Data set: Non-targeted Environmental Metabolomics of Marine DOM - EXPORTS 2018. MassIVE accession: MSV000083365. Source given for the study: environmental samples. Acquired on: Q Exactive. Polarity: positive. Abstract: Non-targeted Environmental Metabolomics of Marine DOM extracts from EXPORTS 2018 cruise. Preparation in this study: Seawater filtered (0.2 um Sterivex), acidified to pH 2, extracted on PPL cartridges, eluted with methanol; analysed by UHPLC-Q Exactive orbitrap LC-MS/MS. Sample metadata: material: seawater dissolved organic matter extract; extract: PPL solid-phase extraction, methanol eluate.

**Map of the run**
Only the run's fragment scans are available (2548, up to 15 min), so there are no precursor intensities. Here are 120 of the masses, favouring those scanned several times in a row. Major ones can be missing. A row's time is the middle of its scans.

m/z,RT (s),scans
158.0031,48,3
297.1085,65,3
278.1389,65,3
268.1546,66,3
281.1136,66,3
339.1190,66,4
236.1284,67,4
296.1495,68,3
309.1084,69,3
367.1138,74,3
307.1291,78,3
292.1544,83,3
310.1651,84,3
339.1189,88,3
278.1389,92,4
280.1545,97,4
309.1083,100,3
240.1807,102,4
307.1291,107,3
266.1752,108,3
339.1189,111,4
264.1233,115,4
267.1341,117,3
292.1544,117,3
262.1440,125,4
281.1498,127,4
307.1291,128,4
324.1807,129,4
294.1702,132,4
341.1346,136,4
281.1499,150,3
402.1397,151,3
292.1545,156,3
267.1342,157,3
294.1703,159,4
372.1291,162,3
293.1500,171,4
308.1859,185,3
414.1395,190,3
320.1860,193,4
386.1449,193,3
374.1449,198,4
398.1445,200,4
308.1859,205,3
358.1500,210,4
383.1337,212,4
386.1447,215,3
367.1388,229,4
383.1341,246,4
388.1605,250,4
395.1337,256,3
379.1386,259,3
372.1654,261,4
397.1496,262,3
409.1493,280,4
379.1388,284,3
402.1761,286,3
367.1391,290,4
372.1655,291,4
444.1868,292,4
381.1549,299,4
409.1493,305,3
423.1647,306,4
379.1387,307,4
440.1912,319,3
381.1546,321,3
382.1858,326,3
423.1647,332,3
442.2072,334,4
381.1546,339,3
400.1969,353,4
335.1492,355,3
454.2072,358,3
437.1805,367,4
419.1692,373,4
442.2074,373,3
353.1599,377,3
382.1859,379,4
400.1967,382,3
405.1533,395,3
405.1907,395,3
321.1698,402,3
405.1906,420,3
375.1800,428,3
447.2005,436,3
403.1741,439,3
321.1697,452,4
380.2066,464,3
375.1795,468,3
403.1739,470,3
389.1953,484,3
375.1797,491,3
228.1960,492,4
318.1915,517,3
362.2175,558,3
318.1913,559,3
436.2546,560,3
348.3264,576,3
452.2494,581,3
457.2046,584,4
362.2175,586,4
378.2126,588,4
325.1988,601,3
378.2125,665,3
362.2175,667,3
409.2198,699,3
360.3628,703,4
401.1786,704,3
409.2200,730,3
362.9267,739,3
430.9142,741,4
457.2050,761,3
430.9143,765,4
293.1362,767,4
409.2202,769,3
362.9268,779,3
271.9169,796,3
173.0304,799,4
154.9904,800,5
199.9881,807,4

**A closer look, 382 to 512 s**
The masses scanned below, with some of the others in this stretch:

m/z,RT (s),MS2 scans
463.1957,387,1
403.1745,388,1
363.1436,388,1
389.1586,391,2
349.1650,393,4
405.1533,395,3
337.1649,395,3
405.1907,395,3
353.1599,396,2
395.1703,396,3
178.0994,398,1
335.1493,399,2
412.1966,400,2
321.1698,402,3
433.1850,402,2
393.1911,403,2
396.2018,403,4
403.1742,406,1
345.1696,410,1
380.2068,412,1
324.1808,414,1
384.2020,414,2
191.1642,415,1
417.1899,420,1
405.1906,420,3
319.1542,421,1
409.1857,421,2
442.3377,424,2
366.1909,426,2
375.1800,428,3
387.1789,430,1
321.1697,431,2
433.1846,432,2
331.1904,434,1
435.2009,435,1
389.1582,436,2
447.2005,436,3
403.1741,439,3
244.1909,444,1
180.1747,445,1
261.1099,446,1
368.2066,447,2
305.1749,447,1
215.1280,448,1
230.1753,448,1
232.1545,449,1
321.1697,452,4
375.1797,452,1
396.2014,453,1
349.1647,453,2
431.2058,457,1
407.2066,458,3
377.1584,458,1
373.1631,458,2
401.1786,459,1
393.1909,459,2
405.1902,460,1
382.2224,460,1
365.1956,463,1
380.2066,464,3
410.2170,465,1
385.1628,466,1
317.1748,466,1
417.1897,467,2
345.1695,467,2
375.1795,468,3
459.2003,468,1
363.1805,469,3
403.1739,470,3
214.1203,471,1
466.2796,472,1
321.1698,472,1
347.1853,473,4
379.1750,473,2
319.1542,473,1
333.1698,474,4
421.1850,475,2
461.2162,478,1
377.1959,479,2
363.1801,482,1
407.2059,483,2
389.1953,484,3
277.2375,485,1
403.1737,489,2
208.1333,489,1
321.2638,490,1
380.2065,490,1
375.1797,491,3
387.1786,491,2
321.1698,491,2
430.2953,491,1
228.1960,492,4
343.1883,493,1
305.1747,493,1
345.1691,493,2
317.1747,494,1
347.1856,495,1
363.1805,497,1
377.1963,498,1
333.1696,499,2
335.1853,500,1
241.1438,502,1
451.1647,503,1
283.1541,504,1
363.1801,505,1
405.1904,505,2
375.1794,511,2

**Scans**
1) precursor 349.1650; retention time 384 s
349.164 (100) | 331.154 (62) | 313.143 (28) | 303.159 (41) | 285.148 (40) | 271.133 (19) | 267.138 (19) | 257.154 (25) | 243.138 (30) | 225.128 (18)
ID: Composition C19H25O6+; not identified further. (p = 1.00).
Annotated peaks: 349.164 precursor; 331.154 C19H23O5+ loss of H2O; 313.143 C19H21O4+ loss of 2 H2O; 303.159 C18H23O4+ loss of CH2O2; 285.148 C18H21O3+ loss of CH2O2 + H2O; 271.133 C17H19O3+ loss of C2H6O3; 267.138 C18H19O2+; 257.154 C17H21O2+ loss of C2H4O4; 243.138 C16H19O2+; 225.128 C16H17O+

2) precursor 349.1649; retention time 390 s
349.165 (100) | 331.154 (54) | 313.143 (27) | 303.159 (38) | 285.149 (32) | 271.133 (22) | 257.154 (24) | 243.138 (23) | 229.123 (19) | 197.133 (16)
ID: Composition C19H25O6+; not identified further. (p = 1.00).
Annotated peaks: 349.165 precursor; 331.154 C19H23O5+ loss of H2O; 313.143 C19H21O4+ loss of 2 H2O; 303.159 C18H23O4+ loss of CH2O2; 285.149 C18H21O3+ loss of CH2O2 + H2O; 271.133 C17H19O3+ loss of C2H6O3; 257.154 C17H21O2+ loss of C2H4O4; 243.138 C16H19O2+; 229.123 C15H17O2+; 197.133 C15H17+

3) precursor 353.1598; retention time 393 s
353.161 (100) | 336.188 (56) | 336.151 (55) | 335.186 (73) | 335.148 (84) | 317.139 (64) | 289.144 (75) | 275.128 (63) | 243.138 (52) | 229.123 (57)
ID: Likely formula C18H24O7 ([M+H]+, ion C18H25O7+). (p = 0.91).
Annotated peaks: 353.161 precursor; 335.148 C18H23O6+ loss of H2O; 317.139 C18H21O5+ loss of 2 H2O; 289.144 C17H21O4+ loss of CH2O2 + H2O; 275.128 C16H19O4+ loss of C2H6O3; 243.138 C16H19O2+; 229.123 C15H17O2+

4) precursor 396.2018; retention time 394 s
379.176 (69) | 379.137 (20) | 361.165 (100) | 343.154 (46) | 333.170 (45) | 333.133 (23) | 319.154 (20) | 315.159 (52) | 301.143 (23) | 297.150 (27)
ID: Likely formula C20H26O7 ([M+NH4]+, ion C20H30NO7+). (p = 0.98).
Annotated peaks: 379.176 C20H27O7+ loss of NH3; 361.165 C20H25O6+ loss of H2O + NH3; 343.154 C20H23O5+ loss of 2 H2O + NH3; 333.170 C19H25O5+ loss of CH5NO2; 333.133 C18H21O6+; 319.154 C18H23O5+ loss of C2H7NO2; 315.159 C19H23O4+; 301.143 C18H21O4+; 297.150 C19H21O3+

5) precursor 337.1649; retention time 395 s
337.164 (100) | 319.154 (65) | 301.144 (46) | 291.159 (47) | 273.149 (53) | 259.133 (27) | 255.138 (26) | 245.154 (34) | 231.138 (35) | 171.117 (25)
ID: Composition C18H25O6+; not identified further. (p = 1.00).
Annotated peaks: 337.164 precursor; 319.154 C18H23O5+ loss of H2O; 301.144 C18H21O4+ loss of 2 H2O; 291.159 C17H23O4+ loss of CH2O2; 273.149 C17H21O3+ loss of CH2O2 + H2O; 259.133 C16H19O3+ loss of C2H6O3; 255.138 C17H19O2+; 245.154 C16H21O2+ loss of C2H4O4; 231.138 C15H19O2+; 171.117 C13H15+

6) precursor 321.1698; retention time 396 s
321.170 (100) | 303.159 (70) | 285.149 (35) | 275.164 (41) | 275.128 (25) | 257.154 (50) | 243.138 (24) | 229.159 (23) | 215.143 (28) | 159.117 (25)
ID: Composition C18H25O5+; not identified further. (p = 1.00).
Annotated peaks: 321.170 precursor; 303.159 C18H23O4+ loss of H2O; 285.149 C18H21O3+ loss of 2 H2O; 275.164 C17H23O3+ loss of CH2O2; 275.128 C16H19O4+ loss of C2H6O; 257.154 C17H21O2+ loss of CH2O2 + H2O; 243.138 C16H19O2+ loss of C2H6O3; 229.159 C16H21O+ loss of C2H4O4; 215.143 C15H19O+; 159.117 C12H15+

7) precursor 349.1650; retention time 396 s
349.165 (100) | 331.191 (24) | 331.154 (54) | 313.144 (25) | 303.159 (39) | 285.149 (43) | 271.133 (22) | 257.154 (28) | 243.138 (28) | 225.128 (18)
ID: Composition C19H25O6+; not identified further. (p = 1.00).
Annotated peaks: 349.165 precursor; 331.154 C19H23O5+ loss of H2O; 313.144 C19H21O4+ loss of 2 H2O; 303.159 C18H23O4+ loss of CH2O2; 285.149 C18H21O3+ loss of CH2O2 + H2O; 271.133 C17H19O3+ loss of C2H6O3; 257.154 C17H21O2+ loss of C2H4O4; 243.138 C16H19O2+; 225.128 C16H17O+

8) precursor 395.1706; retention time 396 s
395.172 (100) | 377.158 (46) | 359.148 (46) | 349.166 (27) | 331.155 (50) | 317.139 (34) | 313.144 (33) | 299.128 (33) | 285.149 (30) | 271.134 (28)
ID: Likely formula C20H26O8 ([M+H]+, ion C20H27O8+). (p = 0.92).
Annotated peaks: 395.172 precursor; 359.148 C20H23O6+ loss of 2 H2O; 349.166 C19H25O6+ loss of CH2O2; 331.155 C19H23O5+ loss of CH2O2 + H2O; 317.139 C18H21O5+ loss of C2H6O3; 313.144 C19H21O4+; 299.128 C18H19O4+; 285.149 C18H21O3+; 271.134 C17H19O3+

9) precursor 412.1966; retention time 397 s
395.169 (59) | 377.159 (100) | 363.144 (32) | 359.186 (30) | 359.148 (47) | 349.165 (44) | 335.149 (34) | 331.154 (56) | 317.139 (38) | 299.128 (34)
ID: Likely formula C20H26O8 ([M+NH4]+, ion C20H30NO8+). (p = 0.96).
Annotated peaks: 377.159 C20H25O7+ loss of H2O + NH3; 363.144 C19H23O7+; 359.148 C20H23O6+ loss of 2 H2O + NH3; 349.165 C19H25O6+ loss of CH5NO2; 335.149 C18H23O6+ loss of C2H7NO2; 331.154 C19H23O5+; 317.139 C18H21O5+; 299.128 C18H19O4+

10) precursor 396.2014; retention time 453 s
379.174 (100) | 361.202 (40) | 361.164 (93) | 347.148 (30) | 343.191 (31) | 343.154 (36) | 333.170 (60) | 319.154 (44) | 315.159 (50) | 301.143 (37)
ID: Likely formula C20H26O7 ([M+NH4]+, ion C20H30NO7+). (p = 0.96).
Annotated peaks: 361.164 C20H25O6+ loss of H2O + NH3; 347.148 C19H23O6+; 343.154 C20H23O5+ loss of 2 H2O + NH3; 333.170 C19H25O5+ loss of CH5NO2; 319.154 C18H23O5+ loss of C2H7NO2; 315.159 C19H23O4+; 301.143 C18H21O4+

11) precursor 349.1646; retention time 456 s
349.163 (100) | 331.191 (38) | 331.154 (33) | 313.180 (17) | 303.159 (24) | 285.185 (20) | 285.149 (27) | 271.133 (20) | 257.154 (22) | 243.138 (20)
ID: Likely formula C19H24O6 ([M+H]+, ion C19H25O6+). (p = 0.88).
Annotated peaks: 349.163 precursor; 331.154 C19H23O5+ loss of H2O; 303.159 C18H23O4+ loss of CH2O2; 285.149 C18H21O3+ loss of CH2O2 + H2O; 271.133 C17H19O3+ loss of C2H6O3; 257.154 C17H21O2+ loss of C2H4O4; 243.138 C16H19O2+

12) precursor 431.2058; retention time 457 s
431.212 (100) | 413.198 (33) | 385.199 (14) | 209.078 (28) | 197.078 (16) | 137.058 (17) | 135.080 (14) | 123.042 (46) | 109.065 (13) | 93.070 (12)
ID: Fragments with one fitting formula: 135.080 C9H11O+, 109.065 C7H9O+, 93.070 C7H9+.

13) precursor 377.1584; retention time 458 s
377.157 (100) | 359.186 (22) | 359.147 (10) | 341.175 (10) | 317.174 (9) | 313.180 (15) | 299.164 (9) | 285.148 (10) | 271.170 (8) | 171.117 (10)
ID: Neutral losses: H2O to 359.147. Fragments with one fitting formula: 171.117 C13H15+.

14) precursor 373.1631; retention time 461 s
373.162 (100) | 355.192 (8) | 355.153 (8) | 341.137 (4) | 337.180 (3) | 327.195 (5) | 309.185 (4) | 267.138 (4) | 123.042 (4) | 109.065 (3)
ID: Tentative composition C19H26NaO6+. (p = 0.74).
Annotated peaks: 373.162 precursor; 267.138 C18H19O2+; 123.042 C5H8NaO2+; 109.065 C7H9O+

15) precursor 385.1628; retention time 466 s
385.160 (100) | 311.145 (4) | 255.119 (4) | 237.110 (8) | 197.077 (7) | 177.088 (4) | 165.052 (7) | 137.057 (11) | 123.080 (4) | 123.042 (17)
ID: Unassigned.

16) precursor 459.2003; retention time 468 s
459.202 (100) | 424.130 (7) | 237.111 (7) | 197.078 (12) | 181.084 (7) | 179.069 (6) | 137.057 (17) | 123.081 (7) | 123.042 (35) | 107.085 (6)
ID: Fragments with one fitting formula: 123.081 C8H11O+, 107.085 C8H11+.

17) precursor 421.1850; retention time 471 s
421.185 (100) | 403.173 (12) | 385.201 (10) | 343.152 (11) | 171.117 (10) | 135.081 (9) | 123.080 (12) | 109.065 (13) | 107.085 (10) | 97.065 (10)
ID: Tentative composition C22H29O8+. This scan alone may not settle the call. (p = 0.73).
Annotated peaks: 421.185 precursor; 171.117 C13H15+; 135.081 C9H11O+; 123.080 C8H11O+; 109.065 C7H9O+; 107.085 C8H11+; 97.065 C6H9O+

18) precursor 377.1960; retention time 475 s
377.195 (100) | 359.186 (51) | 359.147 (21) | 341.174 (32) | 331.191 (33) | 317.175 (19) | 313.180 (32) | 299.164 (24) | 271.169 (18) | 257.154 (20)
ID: Composition C21H29O6+; not identified further. (p = 1.00).
Annotated peaks: 377.195 precursor; 359.186 C21H27O5+ loss of H2O; 341.174 C21H25O4+ loss of 2 H2O; 331.191 C20H27O4+ loss of CH2O2; 317.175 C19H25O4+ loss of C2H4O2; 313.180 C20H25O3+ loss of CH2O2 + H2O; 299.164 C19H23O3+ loss of C2H6O3; 271.169 C18H23O2+; 257.154 C17H21O2+

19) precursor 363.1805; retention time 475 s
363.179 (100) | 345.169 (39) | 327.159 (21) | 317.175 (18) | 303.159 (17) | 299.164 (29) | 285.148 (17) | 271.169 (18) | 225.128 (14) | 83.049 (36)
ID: Composition C20H27O6+; not identified further. (p = 1.00).
Annotated peaks: 363.179 precursor; 345.169 C20H25O5+ loss of H2O; 327.159 C20H23O4+ loss of 2 H2O; 317.175 C19H25O4+ loss of CH2O2; 303.159 C18H23O4+ loss of C2H4O2; 299.164 C19H23O3+ loss of CH2O2 + H2O; 285.148 C18H21O3+ loss of C2H6O3; 271.169 C18H23O2+ loss of C2H4O4; 225.128 C16H17O+; 83.049 C5H7O+

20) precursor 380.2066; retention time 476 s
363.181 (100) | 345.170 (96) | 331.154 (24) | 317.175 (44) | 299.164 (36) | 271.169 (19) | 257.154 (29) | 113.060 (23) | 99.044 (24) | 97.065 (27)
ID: Likely formula C20H26O6 ([M+NH4]+, ion C20H30NO6+). (p = 0.97).
Annotated peaks: 363.181 C20H27O6+ loss of NH3; 345.170 C20H25O5+ loss of H2O + NH3; 331.154 C19H23O5+; 317.175 C19H25O4+ loss of CH5NO2; 299.164 C19H23O3+; 271.169 C18H23O2+; 257.154 C17H21O2+; 113.060 C6H9O2+; 99.044 C5H7O2+; 97.065 C6H9O+

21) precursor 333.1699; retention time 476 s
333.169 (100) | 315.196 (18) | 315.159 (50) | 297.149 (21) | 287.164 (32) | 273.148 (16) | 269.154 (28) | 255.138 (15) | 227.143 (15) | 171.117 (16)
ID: Composition C19H25O5+; not identified further. (p = 1.00).
Annotated peaks: 333.169 precursor; 315.159 C19H23O4+ loss of H2O; 297.149 C19H21O3+ loss of 2 H2O; 287.164 C18H23O3+ loss of CH2O2; 273.148 C17H21O3+ loss of C2H4O2; 269.154 C18H21O2+ loss of CH2O2 + H2O; 255.138 C17H19O2+ loss of C2H6O3; 227.143 C16H19O+; 171.117 C13H15+

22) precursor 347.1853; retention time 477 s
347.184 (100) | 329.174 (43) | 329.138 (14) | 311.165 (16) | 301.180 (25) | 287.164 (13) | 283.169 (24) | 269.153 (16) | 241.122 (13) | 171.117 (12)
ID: Composition C20H27O5+; not identified further. (p = 0.99).
Annotated peaks: 347.184 precursor; 329.174 C20H25O4+ loss of H2O; 311.165 C20H23O3+ loss of 2 H2O; 301.180 C19H25O3+ loss of CH2O2; 287.164 C18H23O3+ loss of C2H4O2; 283.169 C19H23O2+ loss of CH2O2 + H2O; 269.153 C18H21O2+ loss of C2H6O3; 241.122 C16H17O2+; 171.117 C13H15+

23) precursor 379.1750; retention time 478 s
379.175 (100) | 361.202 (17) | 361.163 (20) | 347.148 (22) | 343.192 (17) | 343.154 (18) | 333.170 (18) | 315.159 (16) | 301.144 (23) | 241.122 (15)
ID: Likely formula C20H26O7 ([M+H]+, ion C20H27O7+). (p = 0.83).
Annotated peaks: 379.175 precursor; 347.148 C19H23O6+ loss of CH4O; 343.154 C20H23O5+ loss of 2 H2O; 333.170 C19H25O5+ loss of CH2O2; 315.159 C19H23O4+ loss of CH2O2 + H2O; 301.144 C18H21O4+ loss of C2H6O3; 241.122 C16H17O2+
Ranked candidates for C20H26O7 [M+H]+: 12% COC(=O)CC1OC(=O)C=C2C3(C)CCCC(C)(C(C)=O)C3C(O)C3OC213; 3% COC1C2OC(=O)C(C2C(C)C)C2C3OC3C3(CC(C(C)=O)C(=O)O3)C12C (in silico); 85% other

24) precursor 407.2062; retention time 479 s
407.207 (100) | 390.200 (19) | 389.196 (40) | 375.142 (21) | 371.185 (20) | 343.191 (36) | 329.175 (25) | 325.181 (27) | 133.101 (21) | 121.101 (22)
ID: Likely formula C22H30O7 ([M+H]+, ion C22H31O7+). (p = 0.86).
Annotated peaks: 407.207 precursor; 389.196 C22H29O6+ loss of H2O; 371.185 C22H27O5+ loss of 2 H2O; 343.191 C21H27O4+ loss of CH2O2 + H2O; 329.175 C20H25O4+ loss of C2H6O3; 325.181 C21H25O3+; 133.101 C10H13+; 121.101 C9H13+
Ranked candidates for C22H30O7 [M+H]+: 6% COC1=C(C)C2(O)CC(=O)OC3CC4C(C)CC(O)C(=O)C4(C)C(C)(C1=O)C32C; 5% Picrasin E, COC1=CC(C)C2CC3OC(=O)CC4(O)C(C)C5OCOC5C(C2(C)C1=O)C34C; 89% other

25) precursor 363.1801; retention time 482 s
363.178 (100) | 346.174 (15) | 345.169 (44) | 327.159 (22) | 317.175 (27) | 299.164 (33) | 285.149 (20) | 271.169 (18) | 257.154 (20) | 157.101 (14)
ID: Composition C20H27O6+; not identified further. (p = 1.00).
Annotated peaks: 363.178 precursor; 345.169 C20H25O5+ loss of H2O; 327.159 C20H23O4+ loss of 2 H2O; 317.175 C19H25O4+ loss of CH2O2; 299.164 C19H23O3+ loss of CH2O2 + H2O; 285.149 C18H21O3+ loss of C2H6O3; 271.169 C18H23O2+ loss of C2H4O4; 257.154 C17H21O2+; 157.101 C12H13+

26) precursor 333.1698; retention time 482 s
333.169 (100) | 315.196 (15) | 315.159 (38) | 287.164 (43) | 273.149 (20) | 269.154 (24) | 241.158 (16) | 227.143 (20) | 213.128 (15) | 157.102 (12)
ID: Composition C19H25O5+; not identified further. (p = 1.00).
Annotated peaks: 333.169 precursor; 315.159 C19H23O4+ loss of H2O; 287.164 C18H23O3+ loss of CH2O2; 273.149 C17H21O3+ loss of C2H4O2; 269.154 C18H21O2+ loss of CH2O2 + H2O; 241.158 C17H21O+ loss of C2H4O4; 227.143 C16H19O+; 213.128 C15H17O+; 157.102 C12H13+

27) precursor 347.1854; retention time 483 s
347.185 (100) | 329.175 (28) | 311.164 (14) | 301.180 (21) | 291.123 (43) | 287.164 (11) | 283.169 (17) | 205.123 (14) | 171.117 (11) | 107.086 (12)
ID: Composition C20H27O5+; not identified further. (p = 1.00).
Annotated peaks: 347.185 precursor; 329.175 C20H25O4+ loss of H2O; 311.164 C20H23O3+ loss of 2 H2O; 301.180 C19H25O3+ loss of CH2O2; 291.123 C16H19O5+ loss of C4H8; 287.164 C18H23O3+ loss of C2H4O2; 283.169 C19H23O2+ loss of CH2O2 + H2O; 205.123 C13H17O2+; 171.117 C13H15+; 107.086 C8H11+

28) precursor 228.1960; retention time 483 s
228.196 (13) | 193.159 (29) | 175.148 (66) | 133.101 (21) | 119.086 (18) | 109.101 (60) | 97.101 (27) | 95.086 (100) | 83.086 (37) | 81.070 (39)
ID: Composition C13H26NO2+; not identified further. (p = 1.00). Likely class: Fatty Acyls.
Annotated peaks: 228.196 precursor; 193.159 C13H21O+ loss of H2O + NH3; 175.148 C13H19+ loss of 2 H2O + NH3; 133.101 C10H13+; 119.086 C9H11+; 109.101 C8H13+; 97.101 C7H13+; 95.086 C7H11+; 83.086 C6H11+; 81.070 C6H9+

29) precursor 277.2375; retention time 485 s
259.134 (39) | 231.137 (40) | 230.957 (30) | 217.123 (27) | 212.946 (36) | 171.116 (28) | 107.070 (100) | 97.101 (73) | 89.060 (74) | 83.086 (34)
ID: Likely formula C15H32O4 ([M+H]+, ion C15H33O4+).

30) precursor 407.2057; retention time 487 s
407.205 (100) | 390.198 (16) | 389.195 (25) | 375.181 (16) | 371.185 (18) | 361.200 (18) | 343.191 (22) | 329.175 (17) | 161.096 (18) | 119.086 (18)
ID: Likely formula C22H30O7 ([M+H]+, ion C22H31O7+). This scan alone may not settle the call. (p = 0.76).
Annotated peaks: 407.205 precursor; 375.181 C21H27O6+ loss of CH4O; 371.185 C22H27O5+ loss of 2 H2O; 343.191 C21H27O4+ loss of CH2O2 + H2O; 329.175 C20H25O4+ loss of C2H6O3; 161.096 C11H13O+; 119.086 C9H11+

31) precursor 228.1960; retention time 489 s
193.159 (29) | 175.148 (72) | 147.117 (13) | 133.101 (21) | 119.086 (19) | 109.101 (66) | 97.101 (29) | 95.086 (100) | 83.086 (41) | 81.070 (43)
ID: Composition C13H26NO2+; not identified further. (p = 1.00).
Annotated peaks: 193.159 C13H21O+ loss of H2O + NH3; 175.148 C13H19+ loss of 2 H2O + NH3; 147.117 C11H15+; 133.101 C10H13+; 119.086 C9H11+; 109.101 C8H13+; 97.101 C7H13+; 95.086 C7H11+; 83.086 C6H11+; 81.070 C6H9+

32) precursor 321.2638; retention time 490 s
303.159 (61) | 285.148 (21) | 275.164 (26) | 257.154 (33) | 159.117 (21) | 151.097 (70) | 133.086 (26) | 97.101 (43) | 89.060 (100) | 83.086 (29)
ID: Tentatively 2-[2-[2-(2-nonoxyethoxy)ethoxy]ethoxy]ethanol, CCCCCCCCCOCCOCCOCCOCCO or a related isomer (C17H36O5, [M+H]+).

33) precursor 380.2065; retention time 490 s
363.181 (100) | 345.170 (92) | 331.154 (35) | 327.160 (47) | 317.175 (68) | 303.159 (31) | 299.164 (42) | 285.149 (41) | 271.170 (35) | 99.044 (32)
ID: Likely formula C20H26O6 ([M+NH4]+, ion C20H30NO6+). (p = 0.97).
Annotated peaks: 363.181 C20H27O6+ loss of NH3; 345.170 C20H25O5+ loss of H2O + NH3; 331.154 C19H23O5+; 317.175 C19H25O4+ loss of CH5NO2; 303.159 C18H23O4+ loss of C2H7NO2; 299.164 C19H23O3+; 285.149 C18H21O3+; 271.170 C18H23O2+; 99.044 C5H7O2+

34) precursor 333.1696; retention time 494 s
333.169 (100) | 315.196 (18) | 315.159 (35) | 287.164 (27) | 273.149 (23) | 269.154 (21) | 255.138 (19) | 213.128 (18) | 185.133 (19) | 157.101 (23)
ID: Composition C19H25O5+; not identified further. (p = 1.00).
Annotated peaks: 333.169 precursor; 315.159 C19H23O4+ loss of H2O; 287.164 C18H23O3+ loss of CH2O2; 273.149 C17H21O3+ loss of C2H4O2; 269.154 C18H21O2+ loss of CH2O2 + H2O; 255.138 C17H19O2+ loss of C2H6O3; 213.128 C15H17O+; 185.133 C14H17+; 157.101 C12H13+

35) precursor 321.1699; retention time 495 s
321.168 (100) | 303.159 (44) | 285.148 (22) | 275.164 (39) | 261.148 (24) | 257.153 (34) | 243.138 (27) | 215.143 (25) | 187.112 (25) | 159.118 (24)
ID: Likely formula C18H24O5 ([M+H]+, ion C18H25O5+). (p = 0.86).
Annotated peaks: 321.168 precursor; 303.159 C18H23O4+ loss of H2O; 285.148 C18H21O3+ loss of 2 H2O; 275.164 C17H23O3+ loss of CH2O2; 261.148 C16H21O3+ loss of C2H4O2; 257.153 C17H21O2+ loss of CH2O2 + H2O; 243.138 C16H19O2+ loss of C2H6O3; 215.143 C15H19O+; 187.112 C13H15O+; 159.118 C12H15+

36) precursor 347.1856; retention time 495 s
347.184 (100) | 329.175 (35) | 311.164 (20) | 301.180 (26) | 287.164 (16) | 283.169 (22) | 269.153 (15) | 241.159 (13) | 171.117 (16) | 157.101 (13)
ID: Composition C20H27O5+; not identified further. (p = 1.00).
Annotated peaks: 347.184 precursor; 329.175 C20H25O4+ loss of H2O; 311.164 C20H23O3+ loss of 2 H2O; 301.180 C19H25O3+ loss of CH2O2; 287.164 C18H23O3+ loss of C2H4O2; 283.169 C19H23O2+ loss of CH2O2 + H2O; 241.159 C17H21O+; 171.117 C13H15+; 157.101 C12H13+

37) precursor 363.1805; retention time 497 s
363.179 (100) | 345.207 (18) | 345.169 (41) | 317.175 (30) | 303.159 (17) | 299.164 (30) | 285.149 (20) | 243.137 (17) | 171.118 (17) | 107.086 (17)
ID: Likely formula C20H26O6 ([M+H]+, ion C20H27O6+). (p = 0.93).
Annotated peaks: 363.179 precursor; 345.169 C20H25O5+ loss of H2O; 317.175 C19H25O4+ loss of CH2O2; 303.159 C18H23O4+ loss of C2H4O2; 299.164 C19H23O3+ loss of CH2O2 + H2O; 285.149 C18H21O3+ loss of C2H6O3; 171.118 C13H15+; 107.086 C8H11+

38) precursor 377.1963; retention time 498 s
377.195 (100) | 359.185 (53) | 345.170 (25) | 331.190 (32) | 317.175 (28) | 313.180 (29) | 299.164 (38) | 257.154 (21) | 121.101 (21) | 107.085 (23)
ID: Likely formula C21H28O6 ([M+H]+, ion C21H29O6+). (p = 0.90).
Annotated peaks: 377.195 precursor; 359.185 C21H27O5+ loss of H2O; 345.170 C20H25O5+ loss of CH4O; 331.190 C20H27O4+ loss of CH2O2; 317.175 C19H25O4+ loss of C2H4O2; 313.180 C20H25O3+ loss of CH2O2 + H2O; 299.164 C19H23O3+ loss of C2H6O3; 257.154 C17H21O2+; 121.101 C9H13+; 107.085 C8H11+

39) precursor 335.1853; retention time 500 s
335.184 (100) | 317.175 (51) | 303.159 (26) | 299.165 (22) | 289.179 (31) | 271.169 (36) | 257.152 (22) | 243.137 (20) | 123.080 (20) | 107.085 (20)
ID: Composition C19H27O5+; not identified further. (p = 1.00).
Annotated peaks: 335.184 precursor; 317.175 C19H25O4+ loss of H2O; 303.159 C18H23O4+ loss of CH4O; 299.165 C19H23O3+ loss of 2 H2O; 289.179 C18H25O3+ loss of CH2O2; 271.169 C18H23O2+ loss of CH2O2 + H2O; 243.137 C16H19O2+ loss of C3H8O3; 123.080 C8H11O+; 107.085 C8H11+

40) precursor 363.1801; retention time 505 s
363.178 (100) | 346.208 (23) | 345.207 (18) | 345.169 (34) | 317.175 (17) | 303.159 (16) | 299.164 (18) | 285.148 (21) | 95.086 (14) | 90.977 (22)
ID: Neutral losses: H2O to 345.169, CH2O2 to 317.175, C2H4O2 to 303.159, CH2O2 + H2O to 299.164. Fragments with one fitting formula: 95.086 C7H11+.

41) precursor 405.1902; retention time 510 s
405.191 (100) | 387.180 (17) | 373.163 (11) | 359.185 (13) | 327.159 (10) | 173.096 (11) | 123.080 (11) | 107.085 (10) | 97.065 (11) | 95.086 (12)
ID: Tentative composition C22H29O7+. (p = 0.79).
Annotated peaks: 405.191 precursor; 387.180 C22H27O6+ loss of H2O; 359.185 C21H27O5+ loss of CH2O2; 327.159 C20H23O4+ loss of C2H6O3; 173.096 C12H13O+; 123.080 C8H11O+; 107.085 C8H11+; 97.065 C6H9O+; 95.086 C7H11+

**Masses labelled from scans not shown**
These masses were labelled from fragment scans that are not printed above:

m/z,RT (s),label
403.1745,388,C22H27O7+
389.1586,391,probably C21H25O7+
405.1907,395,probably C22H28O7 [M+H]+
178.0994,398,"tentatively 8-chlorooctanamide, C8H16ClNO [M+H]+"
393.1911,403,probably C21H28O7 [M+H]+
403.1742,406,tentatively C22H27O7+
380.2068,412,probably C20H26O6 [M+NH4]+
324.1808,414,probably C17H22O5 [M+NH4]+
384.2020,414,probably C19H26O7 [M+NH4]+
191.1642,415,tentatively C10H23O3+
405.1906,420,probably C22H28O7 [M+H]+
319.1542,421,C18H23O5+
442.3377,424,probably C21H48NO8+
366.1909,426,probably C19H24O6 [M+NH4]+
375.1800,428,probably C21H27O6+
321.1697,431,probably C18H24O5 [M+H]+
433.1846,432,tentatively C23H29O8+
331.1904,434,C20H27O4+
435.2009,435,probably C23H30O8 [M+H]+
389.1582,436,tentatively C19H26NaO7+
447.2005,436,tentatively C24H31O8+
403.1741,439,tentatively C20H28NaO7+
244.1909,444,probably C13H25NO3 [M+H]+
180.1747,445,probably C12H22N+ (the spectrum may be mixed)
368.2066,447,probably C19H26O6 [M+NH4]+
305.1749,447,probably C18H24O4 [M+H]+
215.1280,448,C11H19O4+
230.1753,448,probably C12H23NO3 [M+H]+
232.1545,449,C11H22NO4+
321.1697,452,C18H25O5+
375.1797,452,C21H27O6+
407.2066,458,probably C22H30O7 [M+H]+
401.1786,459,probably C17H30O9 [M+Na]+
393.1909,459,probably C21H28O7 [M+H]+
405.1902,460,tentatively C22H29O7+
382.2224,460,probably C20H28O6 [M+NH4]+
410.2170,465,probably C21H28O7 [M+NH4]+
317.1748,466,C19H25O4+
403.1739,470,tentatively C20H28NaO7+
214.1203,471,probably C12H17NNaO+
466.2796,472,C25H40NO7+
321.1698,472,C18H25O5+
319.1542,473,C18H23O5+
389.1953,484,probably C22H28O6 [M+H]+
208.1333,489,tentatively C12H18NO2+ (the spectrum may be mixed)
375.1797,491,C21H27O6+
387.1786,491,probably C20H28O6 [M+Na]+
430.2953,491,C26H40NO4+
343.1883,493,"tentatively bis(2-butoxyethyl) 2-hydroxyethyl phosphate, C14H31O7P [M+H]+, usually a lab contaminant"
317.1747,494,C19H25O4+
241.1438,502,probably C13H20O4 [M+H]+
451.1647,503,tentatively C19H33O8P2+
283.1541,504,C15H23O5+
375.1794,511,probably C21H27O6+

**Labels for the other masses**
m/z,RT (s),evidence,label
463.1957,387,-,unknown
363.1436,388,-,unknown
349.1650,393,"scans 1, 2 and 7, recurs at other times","C19H25O6+ (perhaps background, or a peak's tail)"
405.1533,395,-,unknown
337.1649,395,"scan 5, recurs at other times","C18H25O6+ (perhaps background, or a peak's tail)"
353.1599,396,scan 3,probably C18H24O7 [M+H]+
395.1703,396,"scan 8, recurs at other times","probably C20H26O8 [M+H]+ (perhaps background, or a peak's tail)"
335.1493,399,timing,probably [M+H-H2O]+ of the molecule that gives 353.1599 (C18H24O7)
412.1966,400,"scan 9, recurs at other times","probably C20H26O8 [M+NH4]+ (perhaps background, or a peak's tail)"
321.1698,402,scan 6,C18H25O5+
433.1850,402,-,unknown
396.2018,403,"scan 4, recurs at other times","probably C20H26O7 [M+NH4]+ (perhaps background, or a peak's tail)"
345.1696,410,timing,probably [M+H-H2O]+ of the molecule that gives 380.2068 (C20H26O6)
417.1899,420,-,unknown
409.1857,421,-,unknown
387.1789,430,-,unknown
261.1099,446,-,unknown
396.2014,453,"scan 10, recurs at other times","probably C20H26O7 [M+NH4]+ (perhaps background, or a peak's tail)"
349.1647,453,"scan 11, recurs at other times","probably C19H24O6 [M+H]+ (perhaps background, or a peak's tail)"
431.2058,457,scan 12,unknown
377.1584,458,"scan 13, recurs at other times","unknown (perhaps background, or a peak's tail)"
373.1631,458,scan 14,tentatively C19H26NaO6+
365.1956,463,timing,probably [M+H]+ of the molecule that gives 382.2224 (C20H28O6)
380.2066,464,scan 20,probably C20H26O6 [M+NH4]+
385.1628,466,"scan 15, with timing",probably [M+Na]+ of the molecule that gives 380.2066 (C20H26O6)
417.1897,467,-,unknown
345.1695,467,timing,probably [M+H-H2O]+ of the molecule that gives 380.2066 (C20H26O6)
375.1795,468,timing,probably [M+H-H2O]+ of the molecule that gives 410.2170 (C21H28O7)
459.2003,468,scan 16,unknown
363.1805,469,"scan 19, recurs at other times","C20H27O6+ (perhaps background, or a peak's tail)"
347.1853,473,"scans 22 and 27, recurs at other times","C20H27O5+ (perhaps background, or a peak's tail)"
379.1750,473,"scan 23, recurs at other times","probably C20H26O7 [M+H]+ (perhaps background, or a peak's tail)"
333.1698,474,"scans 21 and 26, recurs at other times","C19H25O5+ (perhaps background, or a peak's tail)"
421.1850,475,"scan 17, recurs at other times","tentatively C22H29O8+ (perhaps background, or a peak's tail)"
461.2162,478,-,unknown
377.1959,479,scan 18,C21H29O6+
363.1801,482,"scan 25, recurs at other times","C20H27O6+ (perhaps background, or a peak's tail)"
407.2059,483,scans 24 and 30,probably C22H30O7 [M+H]+
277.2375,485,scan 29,probably C15H32O4 [M+H]+
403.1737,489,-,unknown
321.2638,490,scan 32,"tentatively 2-[2-[2-(2-nonoxyethoxy)ethoxy]ethoxy]ethanol or an isomer, C17H36O5 [M+H]+, usually a lab contaminant"
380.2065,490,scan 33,probably C20H26O6 [M+NH4]+
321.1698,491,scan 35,probably C18H24O5 [M+H]+
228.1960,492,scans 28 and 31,C13H26NO2+
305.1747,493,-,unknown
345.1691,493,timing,probably [M+H-H2O]+ of the molecule that gives 380.2065 (C20H26O6)
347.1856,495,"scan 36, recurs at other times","C20H27O5+ (perhaps background, or a peak's tail)"
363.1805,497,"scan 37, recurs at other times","probably C20H26O6 [M+H]+ (perhaps background, or a peak's tail)"
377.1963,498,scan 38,probably C21H28O6 [M+H]+
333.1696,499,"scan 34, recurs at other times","C19H25O5+ (perhaps background, or a peak's tail)"
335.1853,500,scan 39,C19H27O5+
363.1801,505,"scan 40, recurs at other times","unknown (perhaps background, or a peak's tail)"
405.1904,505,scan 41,tentatively C22H29O7+

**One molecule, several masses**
- At 396 s, 2 masses probably come from one molecule, C18H24O7: 353.1599 [M+H]+ and 335.1493 [M+H-H2O]+.
- At 412 s, 2 masses probably come from one molecule, C20H26O6: 380.2068 [M+NH4]+ and 345.1696 [M+H-H2O]+.
- At 460 s, 2 masses probably come from one molecule, C20H28O6: 382.2224 [M+NH4]+ and 365.1956 [M+H]+.
- At 464 s, 3 masses probably come from one molecule, C20H26O6: 380.2066 [M+NH4]+, 385.1628 [M+Na]+ and 345.1695 [M+H-H2O]+.
- At 465 s, 2 masses probably come from one molecule, C21H28O7: 410.2170 [M+NH4]+ and 375.1795 [M+H-H2O]+.
- At 490 s, 2 masses probably come from one molecule, C20H26O6: 380.2065 [M+NH4]+ and 345.1691 [M+H-H2O]+.